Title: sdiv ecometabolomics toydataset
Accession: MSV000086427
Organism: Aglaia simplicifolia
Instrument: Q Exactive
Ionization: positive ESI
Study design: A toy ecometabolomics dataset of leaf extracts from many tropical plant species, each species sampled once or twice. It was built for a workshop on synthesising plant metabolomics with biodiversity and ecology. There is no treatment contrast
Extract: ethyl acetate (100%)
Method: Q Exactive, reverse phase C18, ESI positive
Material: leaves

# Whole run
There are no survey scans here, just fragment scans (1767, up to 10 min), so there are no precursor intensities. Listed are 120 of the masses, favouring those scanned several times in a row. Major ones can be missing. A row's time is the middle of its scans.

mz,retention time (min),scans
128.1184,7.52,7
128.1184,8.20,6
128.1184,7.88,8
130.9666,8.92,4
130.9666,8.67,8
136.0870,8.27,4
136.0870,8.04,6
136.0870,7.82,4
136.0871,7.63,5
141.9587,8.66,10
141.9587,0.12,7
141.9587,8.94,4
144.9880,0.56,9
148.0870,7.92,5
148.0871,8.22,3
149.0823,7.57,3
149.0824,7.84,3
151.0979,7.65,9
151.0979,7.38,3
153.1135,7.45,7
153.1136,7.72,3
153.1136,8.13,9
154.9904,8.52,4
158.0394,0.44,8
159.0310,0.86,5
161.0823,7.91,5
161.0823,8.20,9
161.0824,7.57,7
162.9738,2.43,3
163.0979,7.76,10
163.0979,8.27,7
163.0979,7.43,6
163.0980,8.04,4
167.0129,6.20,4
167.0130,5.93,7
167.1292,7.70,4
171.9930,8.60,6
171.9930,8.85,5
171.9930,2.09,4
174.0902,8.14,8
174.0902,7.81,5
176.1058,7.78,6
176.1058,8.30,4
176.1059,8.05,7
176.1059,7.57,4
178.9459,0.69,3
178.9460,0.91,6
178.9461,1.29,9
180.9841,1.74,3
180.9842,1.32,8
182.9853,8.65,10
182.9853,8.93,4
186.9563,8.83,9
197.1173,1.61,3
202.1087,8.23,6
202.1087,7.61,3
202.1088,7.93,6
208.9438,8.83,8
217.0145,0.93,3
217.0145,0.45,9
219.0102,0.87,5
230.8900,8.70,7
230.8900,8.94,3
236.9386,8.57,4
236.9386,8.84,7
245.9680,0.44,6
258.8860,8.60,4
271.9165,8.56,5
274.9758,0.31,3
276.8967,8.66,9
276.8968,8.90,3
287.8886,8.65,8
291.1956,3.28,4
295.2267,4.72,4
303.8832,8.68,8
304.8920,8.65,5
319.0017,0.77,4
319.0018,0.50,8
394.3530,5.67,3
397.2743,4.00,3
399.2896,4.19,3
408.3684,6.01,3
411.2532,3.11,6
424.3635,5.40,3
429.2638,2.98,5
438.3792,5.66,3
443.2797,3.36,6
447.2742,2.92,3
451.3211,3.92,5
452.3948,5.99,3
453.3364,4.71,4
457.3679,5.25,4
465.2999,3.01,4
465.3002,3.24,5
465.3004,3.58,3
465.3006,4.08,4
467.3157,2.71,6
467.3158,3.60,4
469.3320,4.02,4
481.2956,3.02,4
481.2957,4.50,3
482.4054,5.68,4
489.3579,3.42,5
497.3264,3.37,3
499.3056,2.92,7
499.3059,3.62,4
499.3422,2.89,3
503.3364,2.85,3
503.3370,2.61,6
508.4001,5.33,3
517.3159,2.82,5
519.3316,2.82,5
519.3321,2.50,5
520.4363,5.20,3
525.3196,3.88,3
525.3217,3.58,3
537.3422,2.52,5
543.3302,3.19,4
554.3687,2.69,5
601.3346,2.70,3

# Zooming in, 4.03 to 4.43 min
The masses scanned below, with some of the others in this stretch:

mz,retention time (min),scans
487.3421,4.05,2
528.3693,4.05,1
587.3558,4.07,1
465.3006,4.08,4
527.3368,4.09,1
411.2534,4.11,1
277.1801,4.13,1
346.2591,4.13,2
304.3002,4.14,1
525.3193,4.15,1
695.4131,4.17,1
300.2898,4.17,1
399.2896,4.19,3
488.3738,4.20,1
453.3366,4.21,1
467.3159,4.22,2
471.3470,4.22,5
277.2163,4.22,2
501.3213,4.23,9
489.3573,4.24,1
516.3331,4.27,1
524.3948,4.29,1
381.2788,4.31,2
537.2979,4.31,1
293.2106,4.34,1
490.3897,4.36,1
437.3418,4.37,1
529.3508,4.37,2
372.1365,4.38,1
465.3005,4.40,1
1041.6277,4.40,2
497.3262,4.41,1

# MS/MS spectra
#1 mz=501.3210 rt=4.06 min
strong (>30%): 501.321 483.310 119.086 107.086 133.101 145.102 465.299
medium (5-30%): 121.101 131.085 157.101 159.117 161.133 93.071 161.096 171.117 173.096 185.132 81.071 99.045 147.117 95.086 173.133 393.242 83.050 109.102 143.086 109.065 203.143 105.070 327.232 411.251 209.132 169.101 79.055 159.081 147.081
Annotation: Ion formula C30H45O6+; adduct and structure open.
Peak formulas, by exact mass:
m/z 501.321 C30H45O6+ (precursor)
m/z 483.310 C30H43O5+ (H2O lost)
m/z 327.232 C22H31O2+ (C8H14O4 lost)
m/z 209.132 C16H17+
m/z 203.143 C14H19O+
m/z 185.132 C14H17+
m/z 173.133 C13H17+
m/z 173.096 C12H13O+
m/z 171.117 C13H15+
m/z 169.101 C13H13+
m/z 161.133 C12H17+
m/z 161.096 C11H13O+
m/z 159.117 C12H15+
m/z 159.081 C11H11O+
m/z 157.101 C12H13+
m/z 147.117 C11H15+
m/z 147.081 C10H11O+
m/z 145.102 C11H13+
m/z 143.086 C11H11+
m/z 131.085 C10H11+
m/z 121.101 C9H13+
m/z 119.086 C9H11+
m/z 109.102 C8H13+
m/z 109.065 C7H9O+
m/z 107.086 C8H11+
m/z 105.070 C8H9+
m/z 99.045 C5H7O2+
m/z 95.086 C7H11+
m/z 93.071 C7H9+
m/z 83.050 C5H7O+
m/z 81.071 C6H9+
m/z 79.055 C6H7+

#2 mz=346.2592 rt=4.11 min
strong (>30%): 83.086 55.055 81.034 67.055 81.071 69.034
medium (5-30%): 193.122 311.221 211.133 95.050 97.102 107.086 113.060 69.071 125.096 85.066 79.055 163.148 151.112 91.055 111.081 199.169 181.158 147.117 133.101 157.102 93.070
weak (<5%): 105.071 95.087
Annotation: C18H36NO5+; most likely C18H32O5 as [M+NH4]+. No structure assigned.
Peak formulas, by exact mass:
m/z 199.169 C12H23O2+ (C6H13NO3 lost)
m/z 181.158 C12H21O+ (C6H15NO4 lost)
m/z 163.148 C12H19+
m/z 157.102 C12H13+
m/z 151.112 C10H15O+
m/z 147.117 C11H15+
m/z 125.096 C8H13O+
m/z 113.060 C6H9O2+
m/z 111.081 C7H11O+
m/z 107.086 C8H11+
m/z 105.071 C8H9+
m/z 97.102 C7H13+
m/z 95.087 C7H11+
m/z 95.050 C6H7O+
m/z 93.070 C7H9+
m/z 91.055 C7H7+
m/z 85.066 C5H9O+
m/z 83.086 C6H11+
m/z 81.071 C6H9+
m/z 81.034 C5H5O+
m/z 79.055 C6H7+
m/z 69.071 C5H9+
m/z 69.034 C4H5O+
m/z 67.055 C5H7+
m/z 55.055 C4H7+

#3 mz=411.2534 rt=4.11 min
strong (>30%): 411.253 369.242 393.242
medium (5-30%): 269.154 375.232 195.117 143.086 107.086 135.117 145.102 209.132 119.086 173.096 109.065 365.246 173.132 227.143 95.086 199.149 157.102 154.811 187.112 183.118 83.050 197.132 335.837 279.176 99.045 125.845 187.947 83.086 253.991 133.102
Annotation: Ion formula C26H35O4+; adduct and structure open.
Peak formulas, by exact mass:
m/z 411.253 C26H35O4+ (precursor)
m/z 393.242 C26H33O3+ (H2O lost)
m/z 375.232 C26H31O2+ (2 H2O lost)
m/z 279.176 C20H23O+ (C6H12O3 lost)
m/z 269.154 C18H21O2+ (C8H14O2 lost)
m/z 227.143 C16H19O+ (C10H16O3 lost)
m/z 199.149 C15H19+
m/z 197.132 C15H17+
m/z 195.117 C15H15+
m/z 187.112 C13H15O+
m/z 183.118 C14H15+
m/z 173.132 C13H17+
m/z 173.096 C12H13O+
m/z 157.102 C12H13+
m/z 145.102 C11H13+
m/z 143.086 C11H11+
m/z 135.117 C10H15+
m/z 119.086 C9H11+
m/z 109.065 C7H9O+
m/z 107.086 C8H11+
m/z 99.045 C5H7O2+
m/z 95.086 C7H11+
m/z 83.086 C6H11+
m/z 83.050 C5H7O+

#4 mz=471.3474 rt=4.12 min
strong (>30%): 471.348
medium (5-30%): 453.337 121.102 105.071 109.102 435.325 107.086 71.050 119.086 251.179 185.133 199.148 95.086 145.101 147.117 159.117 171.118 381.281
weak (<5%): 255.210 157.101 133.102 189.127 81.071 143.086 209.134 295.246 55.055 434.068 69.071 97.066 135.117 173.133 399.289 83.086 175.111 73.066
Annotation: Ion formula C30H47O4+; adduct and structure open.
Peak formulas, by exact mass:
m/z 471.348 C30H47O4+ (precursor)
m/z 453.337 C30H45O3+ (H2O lost)
m/z 435.325 C30H43O2+ (2 H2O lost)
m/z 399.289 C26H39O3+ (C4H8O lost)
m/z 381.281 C26H37O2+ (C4H10O2 lost)
m/z 251.179 C19H23+
m/z 209.134 C16H17+
m/z 199.148 C15H19+
m/z 189.127 C13H17O+
m/z 185.133 C14H17+
m/z 173.133 C13H17+
m/z 171.118 C13H15+
m/z 159.117 C12H15+
m/z 157.101 C12H13+
m/z 147.117 C11H15+
m/z 145.101 C11H13+
m/z 143.086 C11H11+
m/z 135.117 C10H15+
m/z 121.102 C9H13+
m/z 119.086 C9H11+
m/z 109.102 C8H13+
m/z 107.086 C8H11+
m/z 105.071 C8H9+
m/z 97.066 C6H9O+
m/z 95.086 C7H11+
m/z 83.086 C6H11+
m/z 81.071 C6H9+
m/z 73.066 C4H9O+
m/z 71.050 C4H7O+
m/z 69.071 C5H9+
m/z 55.055 C4H7+

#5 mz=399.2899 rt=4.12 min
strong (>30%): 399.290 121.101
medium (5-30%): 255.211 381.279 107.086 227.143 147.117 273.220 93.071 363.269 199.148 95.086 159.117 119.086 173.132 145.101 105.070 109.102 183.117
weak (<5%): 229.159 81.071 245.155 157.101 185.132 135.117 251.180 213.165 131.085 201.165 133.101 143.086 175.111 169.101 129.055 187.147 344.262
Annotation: Ion formula C26H39O3+; adduct and structure open.
Peak formulas, by exact mass:
m/z 399.290 C26H39O3+ (precursor)
m/z 381.279 C26H37O2+ (H2O lost)
m/z 363.269 C26H35O+ (2 H2O lost)
m/z 255.211 C19H27+ (C7H12O3 lost)
m/z 251.180 C19H23+ (C7H16O3 lost)
m/z 245.155 C16H21O2+ (C10H18O lost)
m/z 229.159 C16H21O+ (C10H18O2 lost)
m/z 227.143 C16H19O+ (C10H20O2 lost)
m/z 213.165 C16H21+ (C10H18O3 lost)
m/z 201.165 C15H21+ (C11H18O3 lost)
m/z 199.148 C15H19+
m/z 185.132 C14H17+
m/z 183.117 C14H15+
m/z 175.111 C12H15O+
m/z 173.132 C13H17+
m/z 169.101 C13H13+
m/z 159.117 C12H15+
m/z 157.101 C12H13+
m/z 147.117 C11H15+
m/z 145.101 C11H13+
m/z 143.086 C11H11+
m/z 135.117 C10H15+
m/z 131.085 C10H11+
m/z 129.055 C6H9O3+
m/z 121.101 C9H13+
m/z 119.086 C9H11+
m/z 109.102 C8H13+
m/z 107.086 C8H11+
m/z 105.070 C8H9+
m/z 95.086 C7H11+
m/z 93.071 C7H9+
m/z 81.071 C6H9+

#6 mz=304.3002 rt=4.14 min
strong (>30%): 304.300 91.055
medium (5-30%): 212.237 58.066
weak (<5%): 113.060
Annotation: [M]+ of C21H38N: Benzododecinium, CCCCCCCCCCCC[N+](C)(C)Cc1ccccc1, or an isomer much like it.
Peak formulas, by exact mass:
m/z 304.300 C21H38N+ (precursor)
m/z 212.237 C14H30N+ (C7H8 lost)
m/z 91.055 C7H7+
m/z 58.066 C3H8N+

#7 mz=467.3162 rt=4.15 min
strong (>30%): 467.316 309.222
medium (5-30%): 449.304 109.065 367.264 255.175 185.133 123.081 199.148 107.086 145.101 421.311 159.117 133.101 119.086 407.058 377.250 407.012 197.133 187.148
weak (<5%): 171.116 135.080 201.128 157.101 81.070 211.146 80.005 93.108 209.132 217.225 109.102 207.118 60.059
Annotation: Ion formula C30H43O4+; adduct and structure open.
Possible structures (probability):
CC(C)=CC(O)CC1C(=O)OC2CC1C1(C)CC=C3C(=CCC4C(C)(C)C(=O)CCC34C)C21C as [M+H]+ 0.08
CC(C)C(=O)CCC(C(=O)O)C1C(O)CC2(C)C3=CCC4C(C)(C)C(=O)CCC4(C)C3=CCC12C as [M+H-H2O]+ 0.04
something else 0.88
Peak formulas, by exact mass:
m/z 467.316 C30H43O4+ (precursor)
m/z 421.311 C29H41O2+ (CH2O2 lost)
m/z 377.250 C26H33O2+ (C4H10O2 lost)
m/z 367.264 C25H35O2+ (C5H8O2 lost)
m/z 309.222 C22H29O+ (C8H14O3 lost)
m/z 255.175 C18H23O+
m/z 207.118 C16H15+
m/z 201.128 C14H17O+
m/z 199.148 C15H19+
m/z 197.133 C15H17+
m/z 187.148 C14H19+
m/z 185.133 C14H17+
m/z 171.116 C13H15+
m/z 159.117 C12H15+
m/z 157.101 C12H13+
m/z 145.101 C11H13+
m/z 135.080 C9H11O+
m/z 123.081 C8H11O+
m/z 119.086 C9H11+
m/z 109.102 C8H13+
m/z 109.065 C7H9O+
m/z 107.086 C8H11+
m/z 81.070 C6H9+

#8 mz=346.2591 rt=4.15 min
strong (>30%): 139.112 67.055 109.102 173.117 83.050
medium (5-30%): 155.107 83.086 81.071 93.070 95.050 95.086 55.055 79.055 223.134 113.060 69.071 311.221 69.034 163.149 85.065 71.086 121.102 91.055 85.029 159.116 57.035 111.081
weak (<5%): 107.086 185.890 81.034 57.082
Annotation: C18H36NO5+; most likely C18H32O5 as [M+NH4]+. No structure assigned.
Peak formulas, by exact mass:
m/z 173.117 C9H17O3+ (C9H19NO2 lost)
m/z 163.149 C12H19+
m/z 159.116 C12H15+
m/z 155.107 C9H15O2+ (C9H21NO3 lost)
m/z 139.112 C9H15O+
m/z 121.102 C9H13+
m/z 113.060 C6H9O2+
m/z 111.081 C7H11O+
m/z 109.102 C8H13+
m/z 107.086 C8H11+
m/z 95.086 C7H11+
m/z 95.050 C6H7O+
m/z 93.070 C7H9+
m/z 91.055 C7H7+
m/z 85.065 C5H9O+
m/z 85.029 C4H5O2+
m/z 83.086 C6H11+
m/z 83.050 C5H7O+
m/z 81.071 C6H9+
m/z 81.034 C5H5O+
m/z 79.055 C6H7+
m/z 71.086 C5H11+
m/z 69.071 C5H9+
m/z 69.034 C4H5O+
m/z 67.055 C5H7+
m/z 57.035 C3H5O+
m/z 55.055 C4H7+

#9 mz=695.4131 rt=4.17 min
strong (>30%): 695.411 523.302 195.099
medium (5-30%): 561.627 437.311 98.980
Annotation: Candidate ion formulas, none certain: C39H60NaO9+, score 0.25.

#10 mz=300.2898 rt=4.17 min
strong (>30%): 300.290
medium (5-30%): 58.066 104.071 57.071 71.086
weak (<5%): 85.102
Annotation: Ion formula C18H38NO2+; adduct and structure open.
Possible structures (probability):
laurcetium, CCCCCCCCCCCC[N+](C)(C)CC(=O)OCC as [M]+ 0.06
carboxymethyl-dimethyl-tetradecylazanium, CCCCCCCCCCCCCC[N+](C)(C)CC(=O)O as [M+H]+ 0.04
something else 0.90
Peak formulas, by exact mass:
m/z 300.290 C18H38NO2+ (precursor)
m/z 104.071 C4H10NO2+ (C14H28 lost)
m/z 85.102 C6H13+
m/z 71.086 C5H11+
m/z 58.066 C3H8N+
m/z 57.071 C4H9+

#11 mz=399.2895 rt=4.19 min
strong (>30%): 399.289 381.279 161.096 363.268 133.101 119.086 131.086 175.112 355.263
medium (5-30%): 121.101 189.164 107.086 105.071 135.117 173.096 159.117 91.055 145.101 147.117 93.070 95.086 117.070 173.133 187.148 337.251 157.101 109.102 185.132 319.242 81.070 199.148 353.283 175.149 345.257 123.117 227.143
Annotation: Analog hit: 9-acetyl-17-hydroxy-10,14-dimethyl-20-oxahexacyclo[11.9.0.0<2,10>.0<4,9>.0<14, 19>.0<19,21>]docosane | CC(=O)C12CCCCC1CC1C3CC4OC45CC(O)CCC5(C)C3CCC12C | [M+H-H2O]+ | delta +30.0106 | +CH2O. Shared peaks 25, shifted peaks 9. That gives C26H39O3+. Treat the relationship as a lead only.
Peak formulas, by exact mass:
m/z 399.289 C26H39O3+ (precursor)
m/z 381.279 C26H37O2+ (H2O lost)
m/z 363.268 C26H35O+ (2 H2O lost)
m/z 355.263 C24H35O2+ (C2H4O lost)
m/z 199.148 C15H19+
m/z 187.148 C14H19+
m/z 185.132 C14H17+
m/z 175.149 C13H19+
m/z 175.112 C12H15O+
m/z 173.133 C13H17+
m/z 173.096 C12H13O+
m/z 161.096 C11H13O+
m/z 159.117 C12H15+
m/z 157.101 C12H13+
m/z 147.117 C11H15+
m/z 145.101 C11H13+
m/z 135.117 C10H15+
m/z 131.086 C10H11+
m/z 121.101 C9H13+
m/z 119.086 C9H11+
m/z 117.070 C9H9+
m/z 109.102 C8H13+
m/z 107.086 C8H11+
m/z 105.071 C8H9+
m/z 95.086 C7H11+
m/z 93.070 C7H9+
m/z 91.055 C7H7+
m/z 81.070 C6H9+

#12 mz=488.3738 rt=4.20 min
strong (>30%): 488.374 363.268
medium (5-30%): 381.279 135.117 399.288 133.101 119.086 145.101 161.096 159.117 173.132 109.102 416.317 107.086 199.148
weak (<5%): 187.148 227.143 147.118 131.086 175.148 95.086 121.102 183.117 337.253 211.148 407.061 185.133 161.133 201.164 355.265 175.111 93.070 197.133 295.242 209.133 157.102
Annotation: Ion formula probably C30H50NO4+.
Peak formulas, by exact mass:
m/z 488.374 C30H50NO4+ (precursor)
m/z 416.317 C26H42NO3+ (C4H8O lost)
m/z 355.265 C24H35O2+ (C6H15NO2 lost)
m/z 295.242 C22H31+ (C8H19NO4 lost)
m/z 227.143 C16H19O+
m/z 211.148 C16H19+
m/z 209.133 C16H17+
m/z 201.164 C15H21+
m/z 199.148 C15H19+
m/z 197.133 C15H17+
m/z 187.148 C14H19+
m/z 185.133 C14H17+
m/z 183.117 C14H15+
m/z 175.148 C13H19+
m/z 173.132 C13H17+
m/z 161.133 C12H17+
m/z 161.096 C11H13O+
m/z 159.117 C12H15+
m/z 157.102 C12H13+
m/z 147.118 C11H15+
m/z 145.101 C11H13+
m/z 135.117 C10H15+
m/z 131.086 C10H11+
m/z 121.102 C9H13+
m/z 119.086 C9H11+
m/z 109.102 C8H13+
m/z 107.086 C8H11+
m/z 95.086 C7H11+
m/z 93.070 C7H9+

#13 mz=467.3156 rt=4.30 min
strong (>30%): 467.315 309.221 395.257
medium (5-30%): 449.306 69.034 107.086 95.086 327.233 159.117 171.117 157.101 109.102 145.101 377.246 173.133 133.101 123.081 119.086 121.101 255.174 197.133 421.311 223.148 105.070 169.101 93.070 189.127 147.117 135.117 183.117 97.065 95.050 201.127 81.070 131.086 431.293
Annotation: Ion formula C30H43O4+; adduct and structure open.
Peak formulas, by exact mass:
m/z 467.315 C30H43O4+ (precursor)
m/z 449.306 C30H41O3+ (H2O lost)
m/z 421.311 C29H41O2+ (CH2O2 lost)
m/z 327.233 C22H31O2+ (C8H12O2 lost)
m/z 255.174 C18H23O+
m/z 223.148 C17H19+
m/z 197.133 C15H17+
m/z 189.127 C13H17O+
m/z 183.117 C14H15+
m/z 173.133 C13H17+
m/z 171.117 C13H15+
m/z 169.101 C13H13+
m/z 159.117 C12H15+
m/z 157.101 C12H13+
m/z 147.117 C11H15+
m/z 145.101 C11H13+
m/z 135.117 C10H15+
m/z 131.086 C10H11+
m/z 123.081 C8H11O+
m/z 121.101 C9H13+
m/z 119.086 C9H11+
m/z 109.102 C8H13+
m/z 107.086 C8H11+
m/z 105.070 C8H9+
m/z 97.065 C6H9O+
m/z 95.086 C7H11+
m/z 95.050 C6H7O+
m/z 93.070 C7H9+
m/z 81.070 C6H9+
m/z 69.034 C4H5O+

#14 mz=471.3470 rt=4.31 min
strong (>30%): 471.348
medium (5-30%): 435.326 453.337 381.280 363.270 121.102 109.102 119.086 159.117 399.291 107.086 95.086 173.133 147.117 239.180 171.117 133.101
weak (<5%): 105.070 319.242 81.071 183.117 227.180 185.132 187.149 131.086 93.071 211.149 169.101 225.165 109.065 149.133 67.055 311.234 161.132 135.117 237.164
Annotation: Ion formula C30H47O4+; adduct and structure open.
Peak formulas, by exact mass:
m/z 471.348 C30H47O4+ (precursor)
m/z 453.337 C30H45O3+ (H2O lost)
m/z 435.326 C30H43O2+ (2 H2O lost)
m/z 399.291 C26H39O3+ (C4H8O lost)
m/z 381.280 C26H37O2+ (C4H10O2 lost)
m/z 239.180 C18H23+
m/z 237.164 C18H21+
m/z 227.180 C17H23+
m/z 225.165 C17H21+
m/z 211.149 C16H19+
m/z 187.149 C14H19+
m/z 185.132 C14H17+
m/z 183.117 C14H15+
m/z 173.133 C13H17+
m/z 171.117 C13H15+
m/z 169.101 C13H13+
m/z 161.132 C12H17+
m/z 159.117 C12H15+
m/z 149.133 C11H17+
m/z 147.117 C11H15+
m/z 135.117 C10H15+
m/z 131.086 C10H11+
m/z 121.102 C9H13+
m/z 119.086 C9H11+
m/z 109.102 C8H13+
m/z 109.065 C7H9O+
m/z 107.086 C8H11+
m/z 105.070 C8H9+
m/z 95.086 C7H11+
m/z 93.071 C7H9+
m/z 81.071 C6H9+
m/z 67.055 C5H7+

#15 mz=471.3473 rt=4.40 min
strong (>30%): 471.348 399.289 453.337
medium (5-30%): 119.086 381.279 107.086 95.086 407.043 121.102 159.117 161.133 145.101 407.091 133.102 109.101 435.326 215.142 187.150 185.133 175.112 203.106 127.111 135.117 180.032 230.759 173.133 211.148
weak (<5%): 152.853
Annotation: Ion formula C30H47O4+; adduct and structure open.
Peak formulas, by exact mass:
m/z 471.348 C30H47O4+ (precursor)
m/z 453.337 C30H45O3+ (H2O lost)
m/z 435.326 C30H43O2+ (2 H2O lost)
m/z 399.289 C26H39O3+ (C4H8O lost)
m/z 381.279 C26H37O2+ (C4H10O2 lost)
m/z 185.133 C14H17+
m/z 175.112 C12H15O+
m/z 173.133 C13H17+
m/z 161.133 C12H17+
m/z 159.117 C12H15+
m/z 145.101 C11H13+
m/z 135.117 C10H15+
m/z 127.111 C8H15O+
m/z 121.102 C9H13+
m/z 119.086 C9H11+
m/z 109.101 C8H13+
m/z 107.086 C8H11+
m/z 95.086 C7H11+

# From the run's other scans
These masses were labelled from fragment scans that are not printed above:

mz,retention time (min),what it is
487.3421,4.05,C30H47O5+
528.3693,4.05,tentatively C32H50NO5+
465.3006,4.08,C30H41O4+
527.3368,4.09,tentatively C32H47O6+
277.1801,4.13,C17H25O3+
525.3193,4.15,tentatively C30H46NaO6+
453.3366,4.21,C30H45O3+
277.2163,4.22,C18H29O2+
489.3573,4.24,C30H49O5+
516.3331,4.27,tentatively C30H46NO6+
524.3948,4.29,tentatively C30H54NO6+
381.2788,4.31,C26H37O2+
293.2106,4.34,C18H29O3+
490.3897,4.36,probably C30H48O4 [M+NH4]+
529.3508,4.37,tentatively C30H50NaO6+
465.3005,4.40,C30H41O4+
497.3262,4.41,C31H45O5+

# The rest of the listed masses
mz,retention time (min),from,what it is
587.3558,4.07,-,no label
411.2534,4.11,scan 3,C26H35O4+
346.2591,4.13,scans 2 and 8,probably C18H32O5 [M+NH4]+
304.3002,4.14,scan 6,"Benzododecinium or an isomer, C21H38N [M]+, usually a lab contaminant"
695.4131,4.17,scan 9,no label
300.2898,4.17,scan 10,C18H38NO2+
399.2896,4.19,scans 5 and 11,C26H39O3+
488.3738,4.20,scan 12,tentatively C30H50NO4+
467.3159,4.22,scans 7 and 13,C30H43O4+
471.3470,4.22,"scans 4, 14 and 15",C30H47O4+
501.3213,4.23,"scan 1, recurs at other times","C30H45O6+ (perhaps background, or a peak's tail)"
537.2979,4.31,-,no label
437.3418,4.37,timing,probably [M+H-2H2O]+ of the molecule that gives 490.3897 (C30H48O4)
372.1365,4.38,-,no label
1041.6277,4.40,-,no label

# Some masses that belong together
- At 4.36 min, 2 masses probably come from one molecule, C30H48O4: 490.3897 [M+NH4]+ and 437.3418 [M+H-2H2O]+.